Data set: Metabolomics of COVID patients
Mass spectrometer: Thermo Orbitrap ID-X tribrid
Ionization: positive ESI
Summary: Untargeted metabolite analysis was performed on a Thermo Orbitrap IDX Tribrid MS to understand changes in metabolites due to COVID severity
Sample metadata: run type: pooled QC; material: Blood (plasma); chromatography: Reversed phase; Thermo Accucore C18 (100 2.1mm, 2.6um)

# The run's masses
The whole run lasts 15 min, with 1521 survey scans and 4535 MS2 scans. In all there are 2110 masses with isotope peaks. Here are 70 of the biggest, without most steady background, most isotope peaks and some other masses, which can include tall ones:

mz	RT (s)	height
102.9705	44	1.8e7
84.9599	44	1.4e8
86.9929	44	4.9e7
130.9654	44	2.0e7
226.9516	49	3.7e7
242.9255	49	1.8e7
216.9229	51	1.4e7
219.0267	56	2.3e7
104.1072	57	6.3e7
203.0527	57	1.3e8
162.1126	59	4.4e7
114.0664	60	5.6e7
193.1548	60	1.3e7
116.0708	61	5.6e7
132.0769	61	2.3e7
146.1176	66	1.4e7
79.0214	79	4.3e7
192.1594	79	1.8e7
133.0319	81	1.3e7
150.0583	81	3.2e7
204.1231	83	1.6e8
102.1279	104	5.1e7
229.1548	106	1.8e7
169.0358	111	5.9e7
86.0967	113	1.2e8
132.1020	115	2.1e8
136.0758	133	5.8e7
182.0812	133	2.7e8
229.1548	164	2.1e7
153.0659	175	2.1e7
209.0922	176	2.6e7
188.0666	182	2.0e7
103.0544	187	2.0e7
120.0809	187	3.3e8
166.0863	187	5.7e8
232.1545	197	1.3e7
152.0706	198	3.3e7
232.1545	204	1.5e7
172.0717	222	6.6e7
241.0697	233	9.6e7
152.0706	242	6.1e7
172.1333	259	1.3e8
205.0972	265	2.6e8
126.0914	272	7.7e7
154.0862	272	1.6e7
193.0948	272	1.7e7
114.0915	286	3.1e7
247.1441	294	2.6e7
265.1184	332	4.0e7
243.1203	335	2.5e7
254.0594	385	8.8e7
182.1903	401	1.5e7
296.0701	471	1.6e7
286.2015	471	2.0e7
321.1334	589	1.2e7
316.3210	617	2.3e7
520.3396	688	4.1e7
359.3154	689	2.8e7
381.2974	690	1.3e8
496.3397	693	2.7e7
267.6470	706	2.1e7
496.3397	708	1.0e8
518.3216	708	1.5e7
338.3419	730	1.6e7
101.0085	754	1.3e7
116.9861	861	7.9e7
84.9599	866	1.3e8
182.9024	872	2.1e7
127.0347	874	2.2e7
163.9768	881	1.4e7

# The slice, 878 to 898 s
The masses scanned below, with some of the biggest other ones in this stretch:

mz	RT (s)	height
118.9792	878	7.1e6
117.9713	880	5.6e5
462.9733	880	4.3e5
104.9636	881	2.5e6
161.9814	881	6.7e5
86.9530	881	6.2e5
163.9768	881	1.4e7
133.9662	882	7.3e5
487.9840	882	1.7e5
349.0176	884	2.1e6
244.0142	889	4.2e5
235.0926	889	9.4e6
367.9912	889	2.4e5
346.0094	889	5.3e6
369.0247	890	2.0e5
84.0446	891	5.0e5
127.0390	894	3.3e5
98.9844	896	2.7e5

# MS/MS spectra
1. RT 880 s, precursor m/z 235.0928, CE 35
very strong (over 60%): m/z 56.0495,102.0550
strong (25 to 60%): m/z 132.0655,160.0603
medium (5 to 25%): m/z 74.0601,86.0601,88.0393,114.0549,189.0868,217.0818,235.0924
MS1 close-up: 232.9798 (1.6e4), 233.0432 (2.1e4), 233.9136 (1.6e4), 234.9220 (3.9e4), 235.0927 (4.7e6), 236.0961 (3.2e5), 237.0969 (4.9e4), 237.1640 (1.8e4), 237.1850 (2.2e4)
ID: [M+H]+ of C8H14N2O6, probably Ethylenediaminetriacetic acid, O=C(O)CNCCN(CC(=O)O)CC(=O)O. (p = 0.71). Likely class: Carboxylic acids and derivatives.
Fragment ions:
m/z 235.0924 C8H15N2O6+ (precursor)
m/z 217.0818 C8H13N2O5+
m/z 189.0868 C7H13N2O4+
m/z 160.0603 C6H10NO4+
m/z 132.0655 C5H10NO3+
m/z 114.0549 C5H8NO2+
m/z 102.0550 C4H8NO2+
m/z 88.0393 C3H6NO2+
m/z 86.0601 C4H8NO+
m/z 74.0601 C3H8NO+
m/z 56.0495 C3H6N+
Ranked candidates for C8H14N2O6 [M+H]+:
0.71 Ethylenediaminetriacetic acid, O=C(O)CNCCN(CC(=O)O)CC(=O)O
0.29 other

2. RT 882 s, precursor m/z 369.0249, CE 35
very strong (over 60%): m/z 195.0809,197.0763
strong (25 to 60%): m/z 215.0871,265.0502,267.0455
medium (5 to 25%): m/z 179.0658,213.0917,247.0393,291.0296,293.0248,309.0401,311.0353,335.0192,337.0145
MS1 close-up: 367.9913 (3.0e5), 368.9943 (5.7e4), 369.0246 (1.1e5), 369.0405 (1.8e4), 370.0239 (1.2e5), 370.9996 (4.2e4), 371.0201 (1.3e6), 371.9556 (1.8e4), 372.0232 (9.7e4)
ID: Tentative formulas, best first: C10H15N2O9P2+, score 0.15.

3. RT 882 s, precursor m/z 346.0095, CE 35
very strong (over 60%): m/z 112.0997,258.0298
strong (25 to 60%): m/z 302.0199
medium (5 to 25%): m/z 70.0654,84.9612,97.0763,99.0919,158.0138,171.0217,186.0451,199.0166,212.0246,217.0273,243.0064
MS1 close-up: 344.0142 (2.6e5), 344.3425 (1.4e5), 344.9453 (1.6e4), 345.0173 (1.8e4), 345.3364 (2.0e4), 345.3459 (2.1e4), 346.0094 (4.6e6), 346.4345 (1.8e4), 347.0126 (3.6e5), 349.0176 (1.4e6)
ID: Precursor loses CO2 to 302.0199. Low-mass fragments fit 99.0919 C5H11N2+, 97.0763 C5H9N2+, 70.0654 C4H8N+.

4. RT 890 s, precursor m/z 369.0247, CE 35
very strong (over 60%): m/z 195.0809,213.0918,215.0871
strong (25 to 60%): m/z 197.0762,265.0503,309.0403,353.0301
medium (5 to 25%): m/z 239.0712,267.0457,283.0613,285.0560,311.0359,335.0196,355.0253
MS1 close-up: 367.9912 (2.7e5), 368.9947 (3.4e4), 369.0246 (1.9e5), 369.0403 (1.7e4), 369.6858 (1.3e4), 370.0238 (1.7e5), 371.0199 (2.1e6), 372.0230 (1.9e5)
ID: Tentative formulas, best first: C15H15BrFN2O3+, score 0.28.

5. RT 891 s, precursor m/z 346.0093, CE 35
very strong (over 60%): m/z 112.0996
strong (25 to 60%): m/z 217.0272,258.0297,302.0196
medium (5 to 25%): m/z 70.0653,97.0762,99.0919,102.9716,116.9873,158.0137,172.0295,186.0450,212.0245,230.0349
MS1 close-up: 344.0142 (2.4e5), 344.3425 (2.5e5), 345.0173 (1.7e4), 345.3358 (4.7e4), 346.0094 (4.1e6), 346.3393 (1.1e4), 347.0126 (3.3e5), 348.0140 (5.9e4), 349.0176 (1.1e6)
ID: Precursor loses CO2 to 302.0196. Low-mass fragments fit 99.0919 C5H11N2+, 97.0762 C5H9N2+, 70.0653 C4H8N+.

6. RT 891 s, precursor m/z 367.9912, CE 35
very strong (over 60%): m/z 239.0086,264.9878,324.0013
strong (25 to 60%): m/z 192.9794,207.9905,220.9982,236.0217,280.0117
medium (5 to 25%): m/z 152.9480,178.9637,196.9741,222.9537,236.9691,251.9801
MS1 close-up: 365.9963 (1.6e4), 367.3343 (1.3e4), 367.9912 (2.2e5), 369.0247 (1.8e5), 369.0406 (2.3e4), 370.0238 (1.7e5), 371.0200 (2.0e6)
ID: Probably not a sample metabolite as such: iron adduct ion, FeC9H14NO11+. (p = 0.84)

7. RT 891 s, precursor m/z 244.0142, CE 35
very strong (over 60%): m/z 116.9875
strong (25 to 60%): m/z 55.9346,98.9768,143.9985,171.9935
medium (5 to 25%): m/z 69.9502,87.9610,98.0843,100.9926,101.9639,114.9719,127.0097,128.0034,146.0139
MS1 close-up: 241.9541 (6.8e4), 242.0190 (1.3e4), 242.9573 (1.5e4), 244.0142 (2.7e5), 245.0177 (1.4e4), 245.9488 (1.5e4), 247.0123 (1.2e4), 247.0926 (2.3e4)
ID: Probably not a sample metabolite as such: iron adduct ion, FeC7H12N2O4+. (p = 0.89)

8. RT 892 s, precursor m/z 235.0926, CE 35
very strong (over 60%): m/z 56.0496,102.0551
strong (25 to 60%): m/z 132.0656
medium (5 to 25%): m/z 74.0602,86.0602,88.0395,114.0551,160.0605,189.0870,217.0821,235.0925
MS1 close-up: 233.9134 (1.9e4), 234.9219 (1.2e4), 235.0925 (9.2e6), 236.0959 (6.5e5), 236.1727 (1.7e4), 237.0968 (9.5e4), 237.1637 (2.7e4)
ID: [M+H]+ of C8H14N2O6, probably Ethylenediaminetriacetic acid, O=C(O)CNCCN(CC(=O)O)CC(=O)O. (p = 0.71). Likely class: Carboxylic acids and derivatives.
Fragment ions:
m/z 235.0925 C8H15N2O6+ (precursor)
m/z 217.0821 C8H13N2O5+
m/z 189.0870 C7H13N2O4+
m/z 160.0605 C6H10NO4+
m/z 132.0656 C5H10NO3+
m/z 114.0551 C5H8NO2+
m/z 102.0551 C4H8NO2+
m/z 88.0395 C3H6NO2+
m/z 86.0602 C4H8NO+
m/z 74.0602 C3H8NO+
m/z 56.0496 C3H6N+
Ranked candidates for C8H14N2O6 [M+H]+:
0.71 Ethylenediaminetriacetic acid, O=C(O)CNCCN(CC(=O)O)CC(=O)O
0.29 other

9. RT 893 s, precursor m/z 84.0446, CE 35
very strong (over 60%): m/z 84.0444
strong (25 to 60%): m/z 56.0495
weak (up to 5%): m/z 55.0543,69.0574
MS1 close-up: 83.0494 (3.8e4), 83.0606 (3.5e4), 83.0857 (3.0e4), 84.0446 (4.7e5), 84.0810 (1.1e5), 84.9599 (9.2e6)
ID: C4H6NO+; most likely C4H5NO as [M+H]+. No structure assigned. (p = 0.80).
Fragment ions:
m/z 84.0444 C4H6NO+ (precursor)
m/z 56.0495 C3H6N+

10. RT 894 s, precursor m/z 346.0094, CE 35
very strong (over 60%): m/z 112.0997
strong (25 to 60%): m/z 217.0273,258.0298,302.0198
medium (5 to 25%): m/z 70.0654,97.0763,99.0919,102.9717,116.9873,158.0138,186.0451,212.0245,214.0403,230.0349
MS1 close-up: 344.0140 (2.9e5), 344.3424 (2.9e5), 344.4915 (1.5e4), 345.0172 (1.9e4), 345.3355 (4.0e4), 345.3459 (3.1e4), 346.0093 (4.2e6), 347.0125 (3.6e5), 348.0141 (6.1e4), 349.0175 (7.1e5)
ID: Precursor loses CO2 to 302.0198. Low-mass fragments fit 99.0919 C5H11N2+, 97.0763 C5H9N2+, 70.0654 C4H8N+.

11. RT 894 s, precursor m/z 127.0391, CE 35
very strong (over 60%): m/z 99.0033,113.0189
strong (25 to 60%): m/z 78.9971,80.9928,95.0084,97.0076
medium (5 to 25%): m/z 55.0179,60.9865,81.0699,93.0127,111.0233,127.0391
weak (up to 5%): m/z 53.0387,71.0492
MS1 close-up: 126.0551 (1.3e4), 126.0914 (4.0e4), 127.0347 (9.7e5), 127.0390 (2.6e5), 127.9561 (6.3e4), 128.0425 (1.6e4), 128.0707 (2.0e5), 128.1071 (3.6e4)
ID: Best ion formula, uncertain: C6H7O3+. Some main peaks are unassigned, so the spectrum may be mixed. The spectrum may be mixed.

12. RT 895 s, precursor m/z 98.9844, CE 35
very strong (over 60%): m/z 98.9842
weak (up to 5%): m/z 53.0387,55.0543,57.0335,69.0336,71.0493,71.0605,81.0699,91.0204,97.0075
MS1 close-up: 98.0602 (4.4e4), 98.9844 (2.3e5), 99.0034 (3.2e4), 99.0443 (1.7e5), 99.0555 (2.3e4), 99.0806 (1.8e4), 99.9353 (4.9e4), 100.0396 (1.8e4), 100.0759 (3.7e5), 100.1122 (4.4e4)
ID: Best ion formula, uncertain: C2H4KO2+. The spectrum may be mixed.

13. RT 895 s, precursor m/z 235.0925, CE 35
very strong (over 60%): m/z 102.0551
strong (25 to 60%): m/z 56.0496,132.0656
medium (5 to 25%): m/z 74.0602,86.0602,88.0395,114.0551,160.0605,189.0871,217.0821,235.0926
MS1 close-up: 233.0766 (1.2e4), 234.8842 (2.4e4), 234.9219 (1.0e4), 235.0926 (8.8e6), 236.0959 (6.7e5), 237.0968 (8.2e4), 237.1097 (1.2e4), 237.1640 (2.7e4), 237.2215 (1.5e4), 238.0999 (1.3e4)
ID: [M+H]+ of C8H14N2O6, probably Ethylenediaminetriacetic acid, O=C(O)CNCCN(CC(=O)O)CC(=O)O. (p = 0.71). Likely class: Carboxylic acids and derivatives.
Fragment ions:
m/z 235.0926 C8H15N2O6+ (precursor)
m/z 217.0821 C8H13N2O5+
m/z 189.0871 C7H13N2O4+
m/z 160.0605 C6H10NO4+
m/z 132.0656 C5H10NO3+
m/z 114.0551 C5H8NO2+
m/z 102.0551 C4H8NO2+
m/z 88.0395 C3H6NO2+
m/z 86.0602 C4H8NO+
m/z 74.0602 C3H8NO+
m/z 56.0496 C3H6N+
Ranked candidates for C8H14N2O6 [M+H]+:
0.71 Ethylenediaminetriacetic acid, O=C(O)CNCCN(CC(=O)O)CC(=O)O
0.29 other

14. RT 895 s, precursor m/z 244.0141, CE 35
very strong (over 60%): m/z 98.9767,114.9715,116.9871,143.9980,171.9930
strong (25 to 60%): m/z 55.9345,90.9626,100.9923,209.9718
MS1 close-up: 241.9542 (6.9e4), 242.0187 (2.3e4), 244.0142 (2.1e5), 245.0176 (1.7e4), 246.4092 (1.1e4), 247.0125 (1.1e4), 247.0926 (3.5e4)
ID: Probably not a sample metabolite as such: iron adduct ion, FeC7H12N2O4+. (p = 0.89)

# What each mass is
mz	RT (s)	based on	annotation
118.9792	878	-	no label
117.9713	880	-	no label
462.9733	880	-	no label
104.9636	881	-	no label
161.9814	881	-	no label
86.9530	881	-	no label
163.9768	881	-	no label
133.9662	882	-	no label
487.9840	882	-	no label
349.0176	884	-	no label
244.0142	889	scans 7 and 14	probably an iron adduct ion
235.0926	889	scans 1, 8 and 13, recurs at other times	likely Ethylenediaminetriacetic acid, C8H14N2O6 [M+H]+ (perhaps background, or a peak's tail)
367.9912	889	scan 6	probably an iron adduct ion
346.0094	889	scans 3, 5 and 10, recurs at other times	no label (perhaps background, or a peak's tail)
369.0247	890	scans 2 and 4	no label
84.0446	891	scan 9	probably C4H5NO [M+H]+
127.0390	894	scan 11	tentatively C6H7O3+ (the spectrum may be mixed)
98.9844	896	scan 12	tentatively C2H4KO2+ (the spectrum may be mixed)